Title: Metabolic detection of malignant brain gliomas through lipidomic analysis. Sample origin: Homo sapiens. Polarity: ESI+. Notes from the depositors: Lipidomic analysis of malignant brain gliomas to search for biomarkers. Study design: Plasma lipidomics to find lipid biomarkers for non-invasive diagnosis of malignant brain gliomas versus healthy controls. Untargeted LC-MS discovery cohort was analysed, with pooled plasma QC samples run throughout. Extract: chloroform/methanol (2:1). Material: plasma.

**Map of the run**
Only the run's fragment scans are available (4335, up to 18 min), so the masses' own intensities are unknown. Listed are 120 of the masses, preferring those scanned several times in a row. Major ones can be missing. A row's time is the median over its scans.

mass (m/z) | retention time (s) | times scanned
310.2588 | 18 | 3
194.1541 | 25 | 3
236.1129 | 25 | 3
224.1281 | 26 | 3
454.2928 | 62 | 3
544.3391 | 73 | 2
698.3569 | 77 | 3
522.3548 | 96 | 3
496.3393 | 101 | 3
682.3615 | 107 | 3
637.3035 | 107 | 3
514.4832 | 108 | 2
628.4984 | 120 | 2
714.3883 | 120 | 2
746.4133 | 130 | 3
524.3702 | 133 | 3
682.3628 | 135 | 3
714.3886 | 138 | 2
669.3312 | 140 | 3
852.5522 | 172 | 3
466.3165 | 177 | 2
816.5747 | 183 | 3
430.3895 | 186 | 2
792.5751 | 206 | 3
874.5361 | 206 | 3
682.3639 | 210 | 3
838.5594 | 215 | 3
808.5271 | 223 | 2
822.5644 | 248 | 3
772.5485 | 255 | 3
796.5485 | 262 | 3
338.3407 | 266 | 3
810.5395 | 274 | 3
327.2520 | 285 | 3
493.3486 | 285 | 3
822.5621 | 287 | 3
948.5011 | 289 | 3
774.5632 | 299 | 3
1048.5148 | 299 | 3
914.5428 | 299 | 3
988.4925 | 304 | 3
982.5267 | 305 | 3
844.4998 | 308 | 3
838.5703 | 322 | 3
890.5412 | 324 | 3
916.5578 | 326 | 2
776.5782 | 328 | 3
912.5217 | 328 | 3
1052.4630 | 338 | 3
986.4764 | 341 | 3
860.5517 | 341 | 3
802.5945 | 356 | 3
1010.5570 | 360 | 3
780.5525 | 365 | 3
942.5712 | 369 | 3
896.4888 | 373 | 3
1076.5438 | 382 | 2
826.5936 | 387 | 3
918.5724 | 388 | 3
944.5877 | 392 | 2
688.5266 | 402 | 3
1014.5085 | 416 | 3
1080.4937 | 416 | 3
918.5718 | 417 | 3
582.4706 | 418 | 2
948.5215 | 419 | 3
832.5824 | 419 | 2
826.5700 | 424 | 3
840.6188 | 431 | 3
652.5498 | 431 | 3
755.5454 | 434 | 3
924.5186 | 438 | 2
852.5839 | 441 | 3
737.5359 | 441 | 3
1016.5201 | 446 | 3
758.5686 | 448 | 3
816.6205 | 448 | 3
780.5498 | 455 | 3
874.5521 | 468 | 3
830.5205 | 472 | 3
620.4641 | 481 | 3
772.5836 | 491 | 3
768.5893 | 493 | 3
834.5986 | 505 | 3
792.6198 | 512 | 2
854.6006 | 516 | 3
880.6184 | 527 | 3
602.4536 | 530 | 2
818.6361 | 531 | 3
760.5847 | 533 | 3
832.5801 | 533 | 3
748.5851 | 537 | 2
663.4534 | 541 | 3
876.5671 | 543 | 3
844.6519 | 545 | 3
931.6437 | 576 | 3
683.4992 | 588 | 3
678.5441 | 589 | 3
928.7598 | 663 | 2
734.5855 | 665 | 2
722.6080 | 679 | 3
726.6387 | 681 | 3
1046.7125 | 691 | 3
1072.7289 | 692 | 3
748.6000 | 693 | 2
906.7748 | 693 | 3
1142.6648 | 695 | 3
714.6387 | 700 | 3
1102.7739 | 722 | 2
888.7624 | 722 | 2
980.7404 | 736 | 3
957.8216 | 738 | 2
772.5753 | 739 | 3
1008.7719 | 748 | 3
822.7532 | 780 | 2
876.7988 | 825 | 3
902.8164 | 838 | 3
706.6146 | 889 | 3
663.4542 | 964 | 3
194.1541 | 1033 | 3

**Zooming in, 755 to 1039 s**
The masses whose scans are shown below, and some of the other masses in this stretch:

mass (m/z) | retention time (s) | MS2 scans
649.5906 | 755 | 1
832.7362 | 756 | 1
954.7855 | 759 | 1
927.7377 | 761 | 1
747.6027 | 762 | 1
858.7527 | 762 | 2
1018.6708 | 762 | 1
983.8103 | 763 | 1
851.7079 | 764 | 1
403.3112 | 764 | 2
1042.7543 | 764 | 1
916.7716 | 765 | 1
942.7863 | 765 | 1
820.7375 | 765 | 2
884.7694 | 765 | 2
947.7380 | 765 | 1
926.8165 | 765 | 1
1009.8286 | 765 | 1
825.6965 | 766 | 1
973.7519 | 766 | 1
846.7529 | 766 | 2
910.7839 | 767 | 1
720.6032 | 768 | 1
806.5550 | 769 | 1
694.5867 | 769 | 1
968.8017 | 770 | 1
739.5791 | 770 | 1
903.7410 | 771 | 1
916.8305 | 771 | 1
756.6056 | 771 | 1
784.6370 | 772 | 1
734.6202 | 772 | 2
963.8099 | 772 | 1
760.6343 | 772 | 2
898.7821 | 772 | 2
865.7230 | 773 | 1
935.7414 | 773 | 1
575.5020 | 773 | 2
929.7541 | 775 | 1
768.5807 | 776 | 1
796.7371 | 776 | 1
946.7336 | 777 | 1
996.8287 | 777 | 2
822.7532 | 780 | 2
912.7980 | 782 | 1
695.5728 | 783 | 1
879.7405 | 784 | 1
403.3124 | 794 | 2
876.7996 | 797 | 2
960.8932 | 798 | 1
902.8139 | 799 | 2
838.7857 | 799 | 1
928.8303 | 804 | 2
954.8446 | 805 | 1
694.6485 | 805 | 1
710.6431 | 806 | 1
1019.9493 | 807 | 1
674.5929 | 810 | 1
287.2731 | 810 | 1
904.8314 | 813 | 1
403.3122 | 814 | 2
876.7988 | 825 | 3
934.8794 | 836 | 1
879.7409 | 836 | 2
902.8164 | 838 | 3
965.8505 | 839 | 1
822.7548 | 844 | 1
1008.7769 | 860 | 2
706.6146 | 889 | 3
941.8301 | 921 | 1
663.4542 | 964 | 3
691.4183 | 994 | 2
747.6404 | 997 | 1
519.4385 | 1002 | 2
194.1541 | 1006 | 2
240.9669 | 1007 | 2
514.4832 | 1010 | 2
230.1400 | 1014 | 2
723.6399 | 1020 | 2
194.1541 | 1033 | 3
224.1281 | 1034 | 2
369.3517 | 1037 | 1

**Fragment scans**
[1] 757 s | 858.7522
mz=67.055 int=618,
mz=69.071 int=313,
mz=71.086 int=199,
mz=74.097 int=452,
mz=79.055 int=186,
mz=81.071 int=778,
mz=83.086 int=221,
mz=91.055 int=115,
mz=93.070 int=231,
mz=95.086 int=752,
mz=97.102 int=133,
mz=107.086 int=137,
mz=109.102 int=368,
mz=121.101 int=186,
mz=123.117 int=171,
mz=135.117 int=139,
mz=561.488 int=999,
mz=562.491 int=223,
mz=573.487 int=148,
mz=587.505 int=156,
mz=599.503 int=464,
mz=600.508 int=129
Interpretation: Composition C54H100NO6+; not identified further.
Assigned peaks: 67.055: C5H7+; 69.071: C5H9+; 71.086: C5H11+; 79.055: C6H7+; 81.071: C6H9+; 83.086: C6H11+; 91.055: C7H7+; 93.070: C7H9+; 95.086: C7H11+; 97.102: C7H13+; 107.086: C8H11+; 109.102: C8H13+; 121.101: C9H13+; 123.117: C9H15+; 135.117: C10H15+; 561.488: C36H65O4+; 573.487: C37H65O4+; 587.505: C38H67O4+; 599.503: C39H67O4+

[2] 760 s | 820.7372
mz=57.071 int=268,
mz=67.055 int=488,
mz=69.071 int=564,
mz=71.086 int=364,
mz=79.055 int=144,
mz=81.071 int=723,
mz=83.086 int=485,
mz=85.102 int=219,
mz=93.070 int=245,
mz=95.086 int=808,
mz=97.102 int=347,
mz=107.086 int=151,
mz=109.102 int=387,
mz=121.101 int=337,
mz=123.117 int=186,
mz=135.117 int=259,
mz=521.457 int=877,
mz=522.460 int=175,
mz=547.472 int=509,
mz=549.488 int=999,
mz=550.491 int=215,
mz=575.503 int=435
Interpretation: Level 3: TG 48:2 | C51H94O6 | [M+NH4]+. Sum composition; the individual chains are not resolved.
Assigned peaks: 57.071: C4H9+; 67.055: C5H7+; 69.071: C5H9+; 71.086: C5H11+; 79.055: C6H7+; 81.071: C6H9+; 83.086: C6H11+; 85.102: C6H13+; 93.070: C7H9+; 95.086: C7H11+; 97.102: C7H13+; 107.086: C8H11+; 109.102: C8H13+; 121.101: C9H13+; 123.117: C9H15+; 135.117: C10H15+; 521.457: C33H61O4+; 547.472: C35H63O4+; 549.488: C35H65O4+; 575.503: C37H67O4+

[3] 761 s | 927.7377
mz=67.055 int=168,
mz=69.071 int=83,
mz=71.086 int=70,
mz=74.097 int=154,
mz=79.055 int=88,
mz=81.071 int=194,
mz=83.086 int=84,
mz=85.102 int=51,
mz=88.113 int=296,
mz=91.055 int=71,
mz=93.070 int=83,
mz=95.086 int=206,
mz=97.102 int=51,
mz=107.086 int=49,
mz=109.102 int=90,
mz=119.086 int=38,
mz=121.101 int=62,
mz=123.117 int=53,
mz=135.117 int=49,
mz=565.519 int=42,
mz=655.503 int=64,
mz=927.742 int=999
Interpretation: Ion formula probably C59H100NaO6+.
Assigned peaks: 67.055: C5H7+; 69.071: C5H9+; 71.086: C5H11+; 79.055: C6H7+; 81.071: C6H9+; 83.086: C6H11+; 85.102: C6H13+; 91.055: C7H7+; 93.070: C7H9+; 95.086: C7H11+; 97.102: C7H13+; 107.086: C8H11+; 109.102: C8H13+; 119.086: C9H11+; 121.101: C9H13+; 123.117: C9H15+; 135.117: C10H15+; 927.742: C59H100NaO6+ precursor

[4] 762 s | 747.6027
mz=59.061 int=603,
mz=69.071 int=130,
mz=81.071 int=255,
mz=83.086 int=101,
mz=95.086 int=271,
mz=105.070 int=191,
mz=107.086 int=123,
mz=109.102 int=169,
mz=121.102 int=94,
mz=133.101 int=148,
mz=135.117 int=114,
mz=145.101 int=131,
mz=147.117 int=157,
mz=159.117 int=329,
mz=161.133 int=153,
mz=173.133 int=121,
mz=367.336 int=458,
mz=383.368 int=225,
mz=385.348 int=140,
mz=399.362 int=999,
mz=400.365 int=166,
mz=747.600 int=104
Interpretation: Ranked ion formulas (unconfirmed): C41H84N2O7P+, score 0.15. By mass alone: 173.133 C13H17+, 161.133 C12H17+, 159.117 C12H15+, 147.117 C11H15+, 145.101 C11H13+, 135.117 C10H15+, 133.101 C10H13+, 121.102 C9H13+, 109.102 C8H13+, 107.086 C8H11+, 105.070 C8H9+, 95.086 C7H11+, 83.086 C6H11+, 81.071 C6H9+, 69.071 C5H9+, 59.061 C2H7N2+.

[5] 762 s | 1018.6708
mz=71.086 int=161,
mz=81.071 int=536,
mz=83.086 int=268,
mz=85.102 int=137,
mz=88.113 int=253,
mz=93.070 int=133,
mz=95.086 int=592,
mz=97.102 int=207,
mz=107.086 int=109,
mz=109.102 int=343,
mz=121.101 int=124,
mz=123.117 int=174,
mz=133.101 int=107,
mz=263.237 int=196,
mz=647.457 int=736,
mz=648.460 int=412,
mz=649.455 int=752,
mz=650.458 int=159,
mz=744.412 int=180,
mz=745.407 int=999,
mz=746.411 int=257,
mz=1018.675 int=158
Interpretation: By mass alone: 133.101 C10H13+, 123.117 C9H15+, 121.101 C9H13+, 109.102 C8H13+, 107.086 C8H11+, 97.102 C7H13+, 95.086 C7H11+, 93.070 C7H9+, 88.113 C5H14N+, 85.102 C6H13+, 83.086 C6H11+, 81.071 C6H9+, 71.086 C5H11+.

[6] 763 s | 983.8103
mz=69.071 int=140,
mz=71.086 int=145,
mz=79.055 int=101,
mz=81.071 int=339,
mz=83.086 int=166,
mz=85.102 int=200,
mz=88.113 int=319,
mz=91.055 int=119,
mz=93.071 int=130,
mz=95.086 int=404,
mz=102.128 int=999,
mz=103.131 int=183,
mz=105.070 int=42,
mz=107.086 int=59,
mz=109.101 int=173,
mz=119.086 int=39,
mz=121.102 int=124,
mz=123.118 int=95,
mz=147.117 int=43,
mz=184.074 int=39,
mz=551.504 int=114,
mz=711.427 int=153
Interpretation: By mass alone: 123.118 C9H15+, 121.102 C9H13+, 109.101 C8H13+, 107.086 C8H11+, 102.128 C6H16N+, 95.086 C7H11+, 93.071 C7H9+, 91.055 C7H7+, 88.113 C5H14N+, 85.102 C6H13+, 83.086 C6H11+, 81.071 C6H9+, 79.055 C6H7+, 71.086 C5H11+, 69.071 C5H9+.

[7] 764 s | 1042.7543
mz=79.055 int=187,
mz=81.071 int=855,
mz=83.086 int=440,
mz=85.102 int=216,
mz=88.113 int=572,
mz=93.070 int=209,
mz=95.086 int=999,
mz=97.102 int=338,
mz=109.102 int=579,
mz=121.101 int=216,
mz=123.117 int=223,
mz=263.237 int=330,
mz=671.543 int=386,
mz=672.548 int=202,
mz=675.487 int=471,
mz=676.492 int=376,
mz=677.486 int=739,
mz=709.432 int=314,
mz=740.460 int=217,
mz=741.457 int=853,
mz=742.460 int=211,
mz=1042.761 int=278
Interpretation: By mass alone: 123.117 C9H15+, 121.101 C9H13+, 109.102 C8H13+, 97.102 C7H13+, 95.086 C7H11+, 93.070 C7H9+, 88.113 C5H14N+, 85.102 C6H13+, 83.086 C6H11+, 81.071 C6H9+, 79.055 C6H7+.

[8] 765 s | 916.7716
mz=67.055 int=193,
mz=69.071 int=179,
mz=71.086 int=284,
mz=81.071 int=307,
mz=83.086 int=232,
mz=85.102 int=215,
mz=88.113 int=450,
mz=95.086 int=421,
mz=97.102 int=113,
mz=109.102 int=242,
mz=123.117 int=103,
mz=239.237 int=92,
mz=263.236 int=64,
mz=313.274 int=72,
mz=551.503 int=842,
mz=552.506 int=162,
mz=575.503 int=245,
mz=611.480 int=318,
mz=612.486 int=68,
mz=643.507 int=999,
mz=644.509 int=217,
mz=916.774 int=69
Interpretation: Ion formula probably C60H102NO5+. This ion alone may not settle the call.
Assigned peaks: 67.055: C5H7+; 69.071: C5H9+; 71.086: C5H11+; 81.071: C6H9+; 83.086: C6H11+; 85.102: C6H13+; 88.113: C5H14N+; 95.086: C7H11+; 97.102: C7H13+; 109.102: C8H13+; 123.117: C9H15+; 239.237: C16H31O+; 313.274: C19H37O3+; 551.503: C35H67O4+; 575.503: C37H67O4+; 643.507: C44H67O3+; 916.774: C60H102NO5+ precursor

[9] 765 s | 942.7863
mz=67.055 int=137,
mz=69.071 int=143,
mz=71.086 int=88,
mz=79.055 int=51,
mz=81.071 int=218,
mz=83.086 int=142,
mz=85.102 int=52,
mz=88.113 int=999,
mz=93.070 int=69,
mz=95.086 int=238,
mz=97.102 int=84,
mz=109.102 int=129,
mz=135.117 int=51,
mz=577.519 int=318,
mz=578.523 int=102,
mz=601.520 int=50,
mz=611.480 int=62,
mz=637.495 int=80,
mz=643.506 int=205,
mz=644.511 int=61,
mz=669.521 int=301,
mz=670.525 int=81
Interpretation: Ion formula probably C57H109KNO6+. This ion alone may not settle the call.
Assigned peaks: 67.055: C5H7+; 69.071: C5H9+; 71.086: C5H11+; 79.055: C6H7+; 81.071: C6H9+; 83.086: C6H11+; 85.102: C6H13+; 88.113: C5H14N+; 93.070: C7H9+; 95.086: C7H11+; 97.102: C7H13+; 109.102: C8H13+; 135.117: C10H15+; 577.519: C37H69O4+; 601.520: C39H69O4+; 611.480: C38H68KO3+; 643.506: C39H72KO4+; 669.521: C41H74KO4+

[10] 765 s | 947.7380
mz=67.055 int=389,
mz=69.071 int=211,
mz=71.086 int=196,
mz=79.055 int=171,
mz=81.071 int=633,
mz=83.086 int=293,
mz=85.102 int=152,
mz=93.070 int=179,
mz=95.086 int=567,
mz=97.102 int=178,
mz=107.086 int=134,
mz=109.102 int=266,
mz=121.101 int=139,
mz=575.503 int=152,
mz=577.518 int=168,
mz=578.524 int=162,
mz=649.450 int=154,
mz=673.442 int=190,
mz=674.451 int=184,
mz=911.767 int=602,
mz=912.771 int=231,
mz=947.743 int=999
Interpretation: Ion formula probably C59H104KO6+.
Assigned peaks: 67.055: C5H7+; 69.071: C5H9+; 71.086: C5H11+; 79.055: C6H7+; 81.071: C6H9+; 83.086: C6H11+; 85.102: C6H13+; 93.070: C7H9+; 95.086: C7H11+; 97.102: C7H13+; 107.086: C8H11+; 109.102: C8H13+; 121.101: C9H13+; 575.503: C37H67O4+; 577.518: C37H69O4+; 578.524: C39H71K+•; 947.743: C59H104KO6+ precursor

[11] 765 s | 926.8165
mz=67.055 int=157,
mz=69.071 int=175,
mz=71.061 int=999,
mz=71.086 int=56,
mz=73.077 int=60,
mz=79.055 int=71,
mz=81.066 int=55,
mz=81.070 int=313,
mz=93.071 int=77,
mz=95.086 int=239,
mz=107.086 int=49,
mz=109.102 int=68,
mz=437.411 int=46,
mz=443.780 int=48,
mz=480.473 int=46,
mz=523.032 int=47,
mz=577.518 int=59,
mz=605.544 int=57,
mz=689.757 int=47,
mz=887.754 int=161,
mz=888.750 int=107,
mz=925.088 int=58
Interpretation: Composition C59H108NO6+; not identified further. This scan alone may not settle the call.

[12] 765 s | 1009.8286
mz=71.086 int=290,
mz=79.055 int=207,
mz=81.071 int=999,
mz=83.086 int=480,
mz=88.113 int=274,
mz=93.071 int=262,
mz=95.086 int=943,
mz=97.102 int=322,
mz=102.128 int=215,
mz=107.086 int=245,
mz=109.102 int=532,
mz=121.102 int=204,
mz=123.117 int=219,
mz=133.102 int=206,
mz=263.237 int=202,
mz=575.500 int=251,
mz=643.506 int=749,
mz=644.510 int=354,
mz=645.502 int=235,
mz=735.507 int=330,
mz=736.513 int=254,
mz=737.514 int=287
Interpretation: By mass alone: 133.102 C10H13+, 123.117 C9H15+, 121.102 C9H13+, 109.102 C8H13+, 107.086 C8H11+, 102.128 C6H16N+, 97.102 C7H13+, 95.086 C7H11+, 93.071 C7H9+, 88.113 C5H14N+, 83.086 C6H11+, 81.071 C6H9+, 79.055 C6H7+, 71.086 C5H11+.

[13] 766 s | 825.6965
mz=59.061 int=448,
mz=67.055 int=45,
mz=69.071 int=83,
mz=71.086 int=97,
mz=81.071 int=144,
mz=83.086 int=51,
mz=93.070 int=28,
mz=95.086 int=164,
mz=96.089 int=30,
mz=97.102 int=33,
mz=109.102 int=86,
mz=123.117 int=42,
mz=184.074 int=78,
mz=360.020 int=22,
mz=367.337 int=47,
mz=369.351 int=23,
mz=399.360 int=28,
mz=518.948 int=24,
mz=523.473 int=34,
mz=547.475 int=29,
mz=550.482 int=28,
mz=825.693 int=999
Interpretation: Appears at about the same time as scan 2, and the two masses fit one molecule, C51H94O6, as [M+NH4]+ there and [M+Na]+ here. That would make the ion C51H94NaO6+.
Assigned peaks: 67.055: C5H7+; 69.071: C5H9+; 71.086: C5H11+; 81.071: C6H9+; 83.086: C6H11+; 93.070: C7H9+; 95.086: C7H11+; 97.102: C7H13+; 109.102: C8H13+; 123.117: C9H15+; 367.337: C27H43+; 399.360: C26H48NaO+; 825.693: C51H94NaO6+ precursor

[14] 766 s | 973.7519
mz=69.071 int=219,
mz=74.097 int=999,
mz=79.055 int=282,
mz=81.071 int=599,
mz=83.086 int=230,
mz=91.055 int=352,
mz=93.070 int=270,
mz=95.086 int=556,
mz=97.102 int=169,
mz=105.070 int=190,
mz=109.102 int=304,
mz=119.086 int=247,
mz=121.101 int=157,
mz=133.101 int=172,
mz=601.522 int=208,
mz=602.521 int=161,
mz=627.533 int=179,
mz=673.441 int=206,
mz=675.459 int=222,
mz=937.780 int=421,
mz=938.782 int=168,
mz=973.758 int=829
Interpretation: Neutral losses: HCl to 937.780. By mass alone: 133.101 C10H13+, 121.101 C9H13+, 119.086 C9H11+, 109.102 C8H13+, 105.070 C8H9+, 97.102 C7H13+, 95.086 C7H11+, 93.070 C7H9+, 91.055 C7H7+, 83.086 C6H11+, 81.071 C6H9+, 79.055 C6H7+, 74.097 C4H12N+, 69.071 C5H9+. Often a marker: 91.055 (benzyl or tropylium); isomers are possible.

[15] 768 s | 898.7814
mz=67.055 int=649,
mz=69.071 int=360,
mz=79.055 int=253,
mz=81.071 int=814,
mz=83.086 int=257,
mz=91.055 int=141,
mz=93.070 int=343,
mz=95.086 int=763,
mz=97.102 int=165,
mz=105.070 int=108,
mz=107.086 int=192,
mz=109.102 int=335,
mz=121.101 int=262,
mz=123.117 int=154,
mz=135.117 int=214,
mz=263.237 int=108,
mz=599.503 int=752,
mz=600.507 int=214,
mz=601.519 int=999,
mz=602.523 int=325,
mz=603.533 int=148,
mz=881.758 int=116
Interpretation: [M+NH4]+ of TG 54:5, C57H100O6 (rule-based lipid annotation). Sum composition; the individual chains are not resolved.
Assigned peaks: 67.055: C5H7+; 69.071: C5H9+; 79.055: C6H7+; 81.071: C6H9+; 83.086: C6H11+; 91.055: C7H7+; 93.070: C7H9+; 95.086: C7H11+; 97.102: C7H13+; 105.070: C8H9+; 107.086: C8H11+; 109.102: C8H13+; 121.101: C9H13+; 123.117: C9H15+; 135.117: C10H15+; 263.237: C18H31O+; 599.503: C39H67O4+; 601.519: C39H69O4+; 603.533: C39H71O4+; 881.758: C57H101O6+ loss of NH3

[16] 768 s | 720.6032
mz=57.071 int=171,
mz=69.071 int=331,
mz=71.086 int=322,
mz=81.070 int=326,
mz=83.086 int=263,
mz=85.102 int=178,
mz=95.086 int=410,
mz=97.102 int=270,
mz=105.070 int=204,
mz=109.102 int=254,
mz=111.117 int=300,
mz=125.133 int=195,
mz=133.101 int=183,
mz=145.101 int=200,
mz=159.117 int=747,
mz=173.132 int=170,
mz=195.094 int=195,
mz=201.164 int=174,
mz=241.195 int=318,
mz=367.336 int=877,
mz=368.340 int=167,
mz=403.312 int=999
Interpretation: Ranked ion formulas (unconfirmed): C44H83NO4P+, score 0.14. By mass alone: 159.117 C12H15+, 145.101 C11H13+, 133.101 C10H13+, 125.133 C9H17+, 111.117 C8H15+, 109.102 C8H13+, 105.070 C8H9+, 97.102 C7H13+, 95.086 C7H11+, 85.102 C6H13+, 83.086 C6H11+, 81.070 C6H9+, 71.086 C5H11+, 69.071 C5H9+, 57.071 C4H9+.

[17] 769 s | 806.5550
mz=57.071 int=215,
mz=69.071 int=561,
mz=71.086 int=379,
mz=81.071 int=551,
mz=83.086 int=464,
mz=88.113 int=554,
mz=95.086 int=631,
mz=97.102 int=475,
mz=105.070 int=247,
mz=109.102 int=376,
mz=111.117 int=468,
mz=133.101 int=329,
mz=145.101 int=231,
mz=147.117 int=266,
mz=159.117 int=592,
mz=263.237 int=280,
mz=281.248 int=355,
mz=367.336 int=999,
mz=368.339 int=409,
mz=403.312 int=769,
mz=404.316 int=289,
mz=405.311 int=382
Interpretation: By mass alone: 159.117 C12H15+, 147.117 C11H15+, 145.101 C11H13+, 133.101 C10H13+, 111.117 C8H15+, 109.102 C8H13+, 105.070 C8H9+, 97.102 C7H13+, 95.086 C7H11+, 88.113 C5H14N+, 83.086 C6H11+, 81.071 C6H9+, 71.086 C5H11+, 69.071 C5H9+, 57.071 C4H9+.

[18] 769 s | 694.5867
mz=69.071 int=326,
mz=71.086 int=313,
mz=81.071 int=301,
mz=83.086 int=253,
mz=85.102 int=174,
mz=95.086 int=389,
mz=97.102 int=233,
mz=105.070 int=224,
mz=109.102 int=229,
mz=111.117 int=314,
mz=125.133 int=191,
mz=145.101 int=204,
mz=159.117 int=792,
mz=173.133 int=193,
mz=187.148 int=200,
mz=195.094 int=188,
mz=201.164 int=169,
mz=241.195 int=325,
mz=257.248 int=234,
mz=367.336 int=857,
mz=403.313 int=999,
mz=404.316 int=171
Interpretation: Ion C43H81ClNO3+, likely [M+NH4]+ of C43H77ClO3; structure open.
Structure candidates for C43H77ClO3 [M+NH4]+, most likely first: CCCCCCCCCCCCCCCC(=O)OC1CCC2(C)C3CCC4(C)C(C(C)CCCC(C)C)CCC4C3CC(Cl)C2(O)C1 (in silico), p=0.11; CCCCCCCCCCCCCCCC(=O)OC1CC2C3CCC(C(C)CCCC(C)C)C3(C)CCC2C2(C)CCC(Cl)CC12O (in silico), p=0.04; something else, p=0.85
Assigned peaks: 69.071: C5H9+; 71.086: C5H11+; 81.071: C6H9+; 83.086: C6H11+; 85.102: C6H13+; 95.086: C7H11+; 97.102: C7H13+; 105.070: C8H9+; 109.102: C8H13+; 111.117: C8H15+; 125.133: C9H17+; 145.101: C11H13+; 159.117: C12H15+; 173.133: C13H17+; 187.148: C14H19+; 195.094: C12H16Cl+; 201.164: C15H21+; 241.195: C18H25+; 257.248: C16H33O2+; 367.336: C27H43+

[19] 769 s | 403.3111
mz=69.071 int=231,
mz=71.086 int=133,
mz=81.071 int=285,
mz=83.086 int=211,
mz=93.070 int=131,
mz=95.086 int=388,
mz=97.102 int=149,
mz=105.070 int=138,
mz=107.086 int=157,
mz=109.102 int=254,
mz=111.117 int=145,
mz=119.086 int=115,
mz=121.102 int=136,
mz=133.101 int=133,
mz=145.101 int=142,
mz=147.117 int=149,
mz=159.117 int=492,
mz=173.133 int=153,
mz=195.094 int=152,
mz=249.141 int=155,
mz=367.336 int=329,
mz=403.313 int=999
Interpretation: Neutral losses: HCl to 367.336. By mass alone: 173.133 C13H17+, 159.117 C12H15+, 147.117 C11H15+, 145.101 C11H13+, 133.101 C10H13+, 121.102 C9H13+, 119.086 C9H11+, 111.117 C8H15+, 109.102 C8H13+, 107.086 C8H11+, 105.070 C8H9+, 97.102 C7H13+, 95.086 C7H11+, 93.070 C7H9+, 83.086 C6H11+, 81.071 C6H9+, 71.086 C5H11+, 69.071 C5H9+.

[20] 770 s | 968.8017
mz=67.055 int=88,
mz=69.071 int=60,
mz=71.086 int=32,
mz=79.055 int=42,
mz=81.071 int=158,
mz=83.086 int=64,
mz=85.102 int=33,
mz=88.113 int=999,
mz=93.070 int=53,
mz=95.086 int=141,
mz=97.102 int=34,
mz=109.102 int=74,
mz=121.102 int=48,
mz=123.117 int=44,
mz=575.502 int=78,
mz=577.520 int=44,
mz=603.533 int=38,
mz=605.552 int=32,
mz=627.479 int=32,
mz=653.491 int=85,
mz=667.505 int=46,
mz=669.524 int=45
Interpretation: By mass alone: 109.102 C8H13+, 95.086 C7H11+, 93.070 C7H9+, 88.113 C5H14N+, 83.086 C6H11+, 81.071 C6H9+, 69.071 C5H9+, 67.055 C5H7+.

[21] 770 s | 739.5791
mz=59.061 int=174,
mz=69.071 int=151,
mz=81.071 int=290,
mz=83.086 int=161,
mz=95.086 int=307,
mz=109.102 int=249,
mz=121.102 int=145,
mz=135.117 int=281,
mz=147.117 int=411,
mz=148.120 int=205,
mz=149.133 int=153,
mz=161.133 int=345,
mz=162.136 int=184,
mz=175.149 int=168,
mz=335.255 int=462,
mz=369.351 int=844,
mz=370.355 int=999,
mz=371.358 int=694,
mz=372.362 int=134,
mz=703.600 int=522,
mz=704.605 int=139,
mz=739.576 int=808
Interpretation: By mass alone: 161.133 C12H17+, 149.133 C11H17+, 147.117 C11H15+, 135.117 C10H15+, 121.102 C9H13+, 109.102 C8H13+, 95.086 C7H11+, 83.086 C6H11+, 81.071 C6H9+, 69.071 C5H9+, 59.061 C2H7N2+.

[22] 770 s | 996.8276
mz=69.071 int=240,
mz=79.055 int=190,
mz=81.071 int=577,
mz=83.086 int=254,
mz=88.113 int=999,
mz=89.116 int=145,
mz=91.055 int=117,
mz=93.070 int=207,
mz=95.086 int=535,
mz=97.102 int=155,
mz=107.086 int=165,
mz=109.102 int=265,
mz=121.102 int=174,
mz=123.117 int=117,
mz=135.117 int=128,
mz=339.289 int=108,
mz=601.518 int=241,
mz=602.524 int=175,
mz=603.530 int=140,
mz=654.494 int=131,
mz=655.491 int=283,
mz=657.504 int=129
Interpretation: By mass alone: 135.117 C10H15+, 123.117 C9H15+, 121.102 C9H13+, 109.102 C8H13+, 107.086 C8H11+, 97.102 C7H13+, 95.086 C7H11+, 93.070 C7H9+, 91.055 C7H7+, 88.113 C5H14N+, 83.086 C6H11+, 81.071 C6H9+, 79.055 C6H7+, 69.071 C5H9+.

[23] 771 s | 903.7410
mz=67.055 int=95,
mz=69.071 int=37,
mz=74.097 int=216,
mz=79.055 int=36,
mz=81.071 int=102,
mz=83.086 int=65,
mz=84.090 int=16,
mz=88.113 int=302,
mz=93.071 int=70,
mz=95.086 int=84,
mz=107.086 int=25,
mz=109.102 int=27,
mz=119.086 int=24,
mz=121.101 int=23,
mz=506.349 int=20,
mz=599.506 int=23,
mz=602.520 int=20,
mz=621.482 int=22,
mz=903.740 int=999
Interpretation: Appears at about the same time as scan 15, and the two masses fit one molecule, C57H100O6, as [M+NH4]+ there and [M+Na]+ here. That would make the ion C57H100NaO6+.

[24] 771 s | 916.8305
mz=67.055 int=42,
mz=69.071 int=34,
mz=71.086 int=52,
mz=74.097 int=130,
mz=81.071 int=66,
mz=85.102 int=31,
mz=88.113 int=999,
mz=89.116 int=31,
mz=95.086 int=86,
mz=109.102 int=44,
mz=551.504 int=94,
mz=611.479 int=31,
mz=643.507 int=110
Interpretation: By mass alone: 95.086 C7H11+, 88.113 C5H14N+, 81.071 C6H9+, 74.097 C4H12N+, 71.086 C5H11+.

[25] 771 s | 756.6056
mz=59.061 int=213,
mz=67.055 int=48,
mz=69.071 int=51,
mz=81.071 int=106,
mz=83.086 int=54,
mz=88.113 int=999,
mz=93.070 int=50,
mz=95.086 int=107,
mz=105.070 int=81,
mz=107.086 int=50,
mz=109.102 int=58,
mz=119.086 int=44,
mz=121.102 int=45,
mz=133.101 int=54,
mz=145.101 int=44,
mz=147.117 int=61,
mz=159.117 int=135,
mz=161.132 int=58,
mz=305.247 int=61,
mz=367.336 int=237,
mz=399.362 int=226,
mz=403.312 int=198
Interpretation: By mass alone: 161.132 C12H17+, 159.117 C12H15+, 147.117 C11H15+, 133.101 C10H13+, 109.102 C8H13+, 107.086 C8H11+, 105.070 C8H9+, 95.086 C7H11+, 88.113 C5H14N+, 83.086 C6H11+, 81.071 C6H9+, 69.071 C5H9+, 59.061 C2H7N2+.

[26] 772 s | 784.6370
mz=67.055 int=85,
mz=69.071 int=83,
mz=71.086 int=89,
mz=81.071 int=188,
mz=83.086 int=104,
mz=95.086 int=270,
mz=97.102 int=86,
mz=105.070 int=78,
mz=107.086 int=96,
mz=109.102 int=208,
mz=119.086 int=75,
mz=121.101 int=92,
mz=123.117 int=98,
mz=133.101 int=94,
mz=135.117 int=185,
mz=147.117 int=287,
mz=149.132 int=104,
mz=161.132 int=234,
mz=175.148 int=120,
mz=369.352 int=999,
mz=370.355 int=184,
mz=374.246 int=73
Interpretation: By mass alone: 161.132 C12H17+, 149.132 C11H17+, 147.117 C11H15+, 135.117 C10H15+, 133.101 C10H13+, 123.117 C9H15+, 121.101 C9H13+, 119.086 C9H11+, 109.102 C8H13+, 107.086 C8H11+, 105.070 C8H9+, 97.102 C7H13+, 95.086 C7H11+, 83.086 C6H11+, 81.071 C6H9+, 71.086 C5H11+, 69.071 C5H9+, 67.055 C5H7+.

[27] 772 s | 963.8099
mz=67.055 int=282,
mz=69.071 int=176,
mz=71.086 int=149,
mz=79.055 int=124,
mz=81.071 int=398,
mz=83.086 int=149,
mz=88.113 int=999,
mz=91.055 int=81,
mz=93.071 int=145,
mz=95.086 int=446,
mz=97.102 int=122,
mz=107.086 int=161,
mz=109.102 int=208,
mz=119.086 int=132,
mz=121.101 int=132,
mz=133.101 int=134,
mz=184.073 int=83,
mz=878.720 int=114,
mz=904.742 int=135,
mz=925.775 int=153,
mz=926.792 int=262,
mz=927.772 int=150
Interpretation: Ion formula probably C61H107N2O6+. This ion alone may not settle the call.
Assigned peaks: 67.055: C5H7+; 69.071: C5H9+; 71.086: C5H11+; 79.055: C6H7+; 81.071: C6H9+; 83.086: C6H11+; 88.113: C5H14N+; 91.055: C7H7+; 93.071: C7H9+; 95.086: C7H11+; 97.102: C7H13+; 107.086: C8H11+; 109.102: C8H13+; 119.086: C9H11+; 121.101: C9H13+; 133.101: C10H13+; 878.720: C56H96NO6+ loss of C5H11N; 904.742: C58H98NO6+ loss of C3H9N; 926.792: C61H102N2O4+•; 927.772: C61H101NO5+•

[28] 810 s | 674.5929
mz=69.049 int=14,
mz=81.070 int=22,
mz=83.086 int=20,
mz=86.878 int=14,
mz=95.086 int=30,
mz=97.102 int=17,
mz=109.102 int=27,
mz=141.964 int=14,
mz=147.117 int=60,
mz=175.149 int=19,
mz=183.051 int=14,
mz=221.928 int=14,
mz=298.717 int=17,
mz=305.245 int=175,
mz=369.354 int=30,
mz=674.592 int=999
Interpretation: Ion formula probably C45H78NaO2+. The selected precursor is its M+1 isotope peak.

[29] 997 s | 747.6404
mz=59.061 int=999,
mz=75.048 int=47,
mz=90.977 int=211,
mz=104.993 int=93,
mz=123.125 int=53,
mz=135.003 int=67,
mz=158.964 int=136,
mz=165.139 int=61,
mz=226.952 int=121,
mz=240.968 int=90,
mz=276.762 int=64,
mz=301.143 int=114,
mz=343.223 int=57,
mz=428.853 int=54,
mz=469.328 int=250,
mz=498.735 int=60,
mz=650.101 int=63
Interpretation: By mass alone: 165.139 C10H17N2+, 59.061 C2H7N2+.

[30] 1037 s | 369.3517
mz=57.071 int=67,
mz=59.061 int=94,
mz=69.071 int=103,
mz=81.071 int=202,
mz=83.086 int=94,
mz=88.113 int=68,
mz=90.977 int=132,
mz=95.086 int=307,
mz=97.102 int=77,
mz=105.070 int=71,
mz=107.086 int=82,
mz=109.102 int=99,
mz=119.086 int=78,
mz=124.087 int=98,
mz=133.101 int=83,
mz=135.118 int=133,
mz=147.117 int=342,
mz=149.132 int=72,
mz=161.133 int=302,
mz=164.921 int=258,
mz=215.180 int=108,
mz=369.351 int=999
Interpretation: Tentatively 5-beta-cholestan-3-beta,6-beta-diol, CC(C)CCCC(C)C1CCC2C3CC(O)C4CC(O)CCC4(C)C3CCC12C or a related isomer (C27H48O2, [M+H-2H2O]+). Class: Steroids and steroid derivatives.
Assigned peaks: 57.071: C4H9+; 69.071: C5H9+; 81.071: C6H9+; 83.086: C6H11+; 95.086: C7H11+; 97.102: C7H13+; 105.070: C8H9+; 107.086: C8H11+; 109.102: C8H13+; 119.086: C9H11+; 133.101: C10H13+; 135.118: C10H15+; 147.117: C11H15+; 149.132: C11H17+; 161.133: C12H17+; 215.180: C16H23+; 369.351: C27H45+ precursor

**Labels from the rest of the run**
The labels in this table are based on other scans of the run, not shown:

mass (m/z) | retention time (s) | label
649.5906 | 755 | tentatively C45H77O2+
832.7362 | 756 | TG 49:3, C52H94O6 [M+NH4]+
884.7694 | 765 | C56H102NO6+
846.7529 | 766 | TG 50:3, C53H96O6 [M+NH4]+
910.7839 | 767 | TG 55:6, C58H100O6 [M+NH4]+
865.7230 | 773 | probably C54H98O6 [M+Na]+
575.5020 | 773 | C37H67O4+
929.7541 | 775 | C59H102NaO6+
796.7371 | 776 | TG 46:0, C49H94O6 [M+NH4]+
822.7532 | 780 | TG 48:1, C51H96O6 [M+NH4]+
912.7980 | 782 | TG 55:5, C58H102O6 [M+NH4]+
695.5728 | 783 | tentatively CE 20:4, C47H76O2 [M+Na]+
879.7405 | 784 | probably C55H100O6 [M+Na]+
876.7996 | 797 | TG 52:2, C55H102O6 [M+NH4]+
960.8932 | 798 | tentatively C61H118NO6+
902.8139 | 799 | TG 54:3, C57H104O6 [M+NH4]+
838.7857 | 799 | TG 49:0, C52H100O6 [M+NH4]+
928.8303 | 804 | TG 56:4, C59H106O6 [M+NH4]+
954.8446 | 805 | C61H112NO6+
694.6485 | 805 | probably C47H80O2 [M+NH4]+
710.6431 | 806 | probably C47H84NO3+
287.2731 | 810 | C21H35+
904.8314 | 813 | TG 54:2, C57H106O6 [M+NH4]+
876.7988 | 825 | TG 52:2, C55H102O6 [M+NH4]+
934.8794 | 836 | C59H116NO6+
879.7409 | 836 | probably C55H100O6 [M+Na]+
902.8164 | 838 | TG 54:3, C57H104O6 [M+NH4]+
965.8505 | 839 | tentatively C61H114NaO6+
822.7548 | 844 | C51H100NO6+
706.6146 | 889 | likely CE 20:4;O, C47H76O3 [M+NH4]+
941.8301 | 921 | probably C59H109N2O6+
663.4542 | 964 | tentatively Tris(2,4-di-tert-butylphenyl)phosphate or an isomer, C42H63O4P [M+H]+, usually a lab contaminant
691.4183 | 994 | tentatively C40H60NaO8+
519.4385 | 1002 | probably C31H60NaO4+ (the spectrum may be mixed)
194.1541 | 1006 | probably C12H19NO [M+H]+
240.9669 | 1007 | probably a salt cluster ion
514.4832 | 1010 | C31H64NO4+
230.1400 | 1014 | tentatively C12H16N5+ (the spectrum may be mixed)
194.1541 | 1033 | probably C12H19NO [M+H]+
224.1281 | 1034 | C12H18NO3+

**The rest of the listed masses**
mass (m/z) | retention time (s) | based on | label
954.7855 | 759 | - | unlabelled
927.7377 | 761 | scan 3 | tentatively C59H100NaO6+
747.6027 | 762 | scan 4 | unlabelled
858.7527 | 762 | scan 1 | C54H100NO6+
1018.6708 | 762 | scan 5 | unlabelled
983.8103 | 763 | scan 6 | unlabelled
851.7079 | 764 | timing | probably [M+Na]+ of the molecule that gives 846.7529 (TG 50:3)
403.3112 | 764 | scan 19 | unlabelled
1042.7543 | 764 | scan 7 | unlabelled
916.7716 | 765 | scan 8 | tentatively C60H102NO5+
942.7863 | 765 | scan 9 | tentatively C57H109KNO6+
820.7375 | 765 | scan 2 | TG 48:2, C51H94O6 [M+NH4]+
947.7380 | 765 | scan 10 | tentatively C59H104KO6+
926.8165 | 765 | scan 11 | probably C59H108NO6+
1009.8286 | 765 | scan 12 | unlabelled
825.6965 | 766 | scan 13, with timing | probably [M+Na]+ of the molecule that gives 820.7375 (TG 48:2)
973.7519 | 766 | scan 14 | unlabelled
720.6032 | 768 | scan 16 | unlabelled
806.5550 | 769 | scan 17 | unlabelled
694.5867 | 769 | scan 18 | probably C43H77ClO3 [M+NH4]+
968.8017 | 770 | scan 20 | unlabelled
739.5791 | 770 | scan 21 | unlabelled
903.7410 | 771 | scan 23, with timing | probably [M+Na]+ of the molecule that gives 898.7821 (TG 54:5)
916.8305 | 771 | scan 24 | unlabelled
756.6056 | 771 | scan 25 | unlabelled
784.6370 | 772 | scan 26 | unlabelled
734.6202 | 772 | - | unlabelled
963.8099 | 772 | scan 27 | tentatively C61H107N2O6+
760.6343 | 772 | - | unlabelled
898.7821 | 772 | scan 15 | TG 54:5, C57H100O6 [M+NH4]+
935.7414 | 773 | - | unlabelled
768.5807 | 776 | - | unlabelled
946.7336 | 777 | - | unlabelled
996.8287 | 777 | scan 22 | unlabelled
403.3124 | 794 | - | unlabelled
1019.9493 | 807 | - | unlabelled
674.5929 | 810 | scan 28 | perhaps an isotope peak of C45H78NaO2+
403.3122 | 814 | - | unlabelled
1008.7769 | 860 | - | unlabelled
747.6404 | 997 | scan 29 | unlabelled
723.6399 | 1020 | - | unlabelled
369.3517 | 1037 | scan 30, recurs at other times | tentatively 5-beta-cholestan-3-beta,6-beta-diol or an isomer, C27H48O2 [M+H-2H2O]+ (perhaps background, or a peak's tail)

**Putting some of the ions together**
- At 765 s, 2 masses probably come from one molecule, TG 48:2 (C51H94O6): 820.7375 [M+NH4]+ and 825.6965 [M+Na]+.
- At 766 s, 2 masses probably come from one molecule, TG 50:3 (C53H96O6): 846.7529 [M+NH4]+ and 851.7079 [M+Na]+.
- At 772 s, 2 masses probably come from one molecule, TG 54:5 (C57H100O6): 898.7821 [M+NH4]+ and 903.7410 [M+Na]+.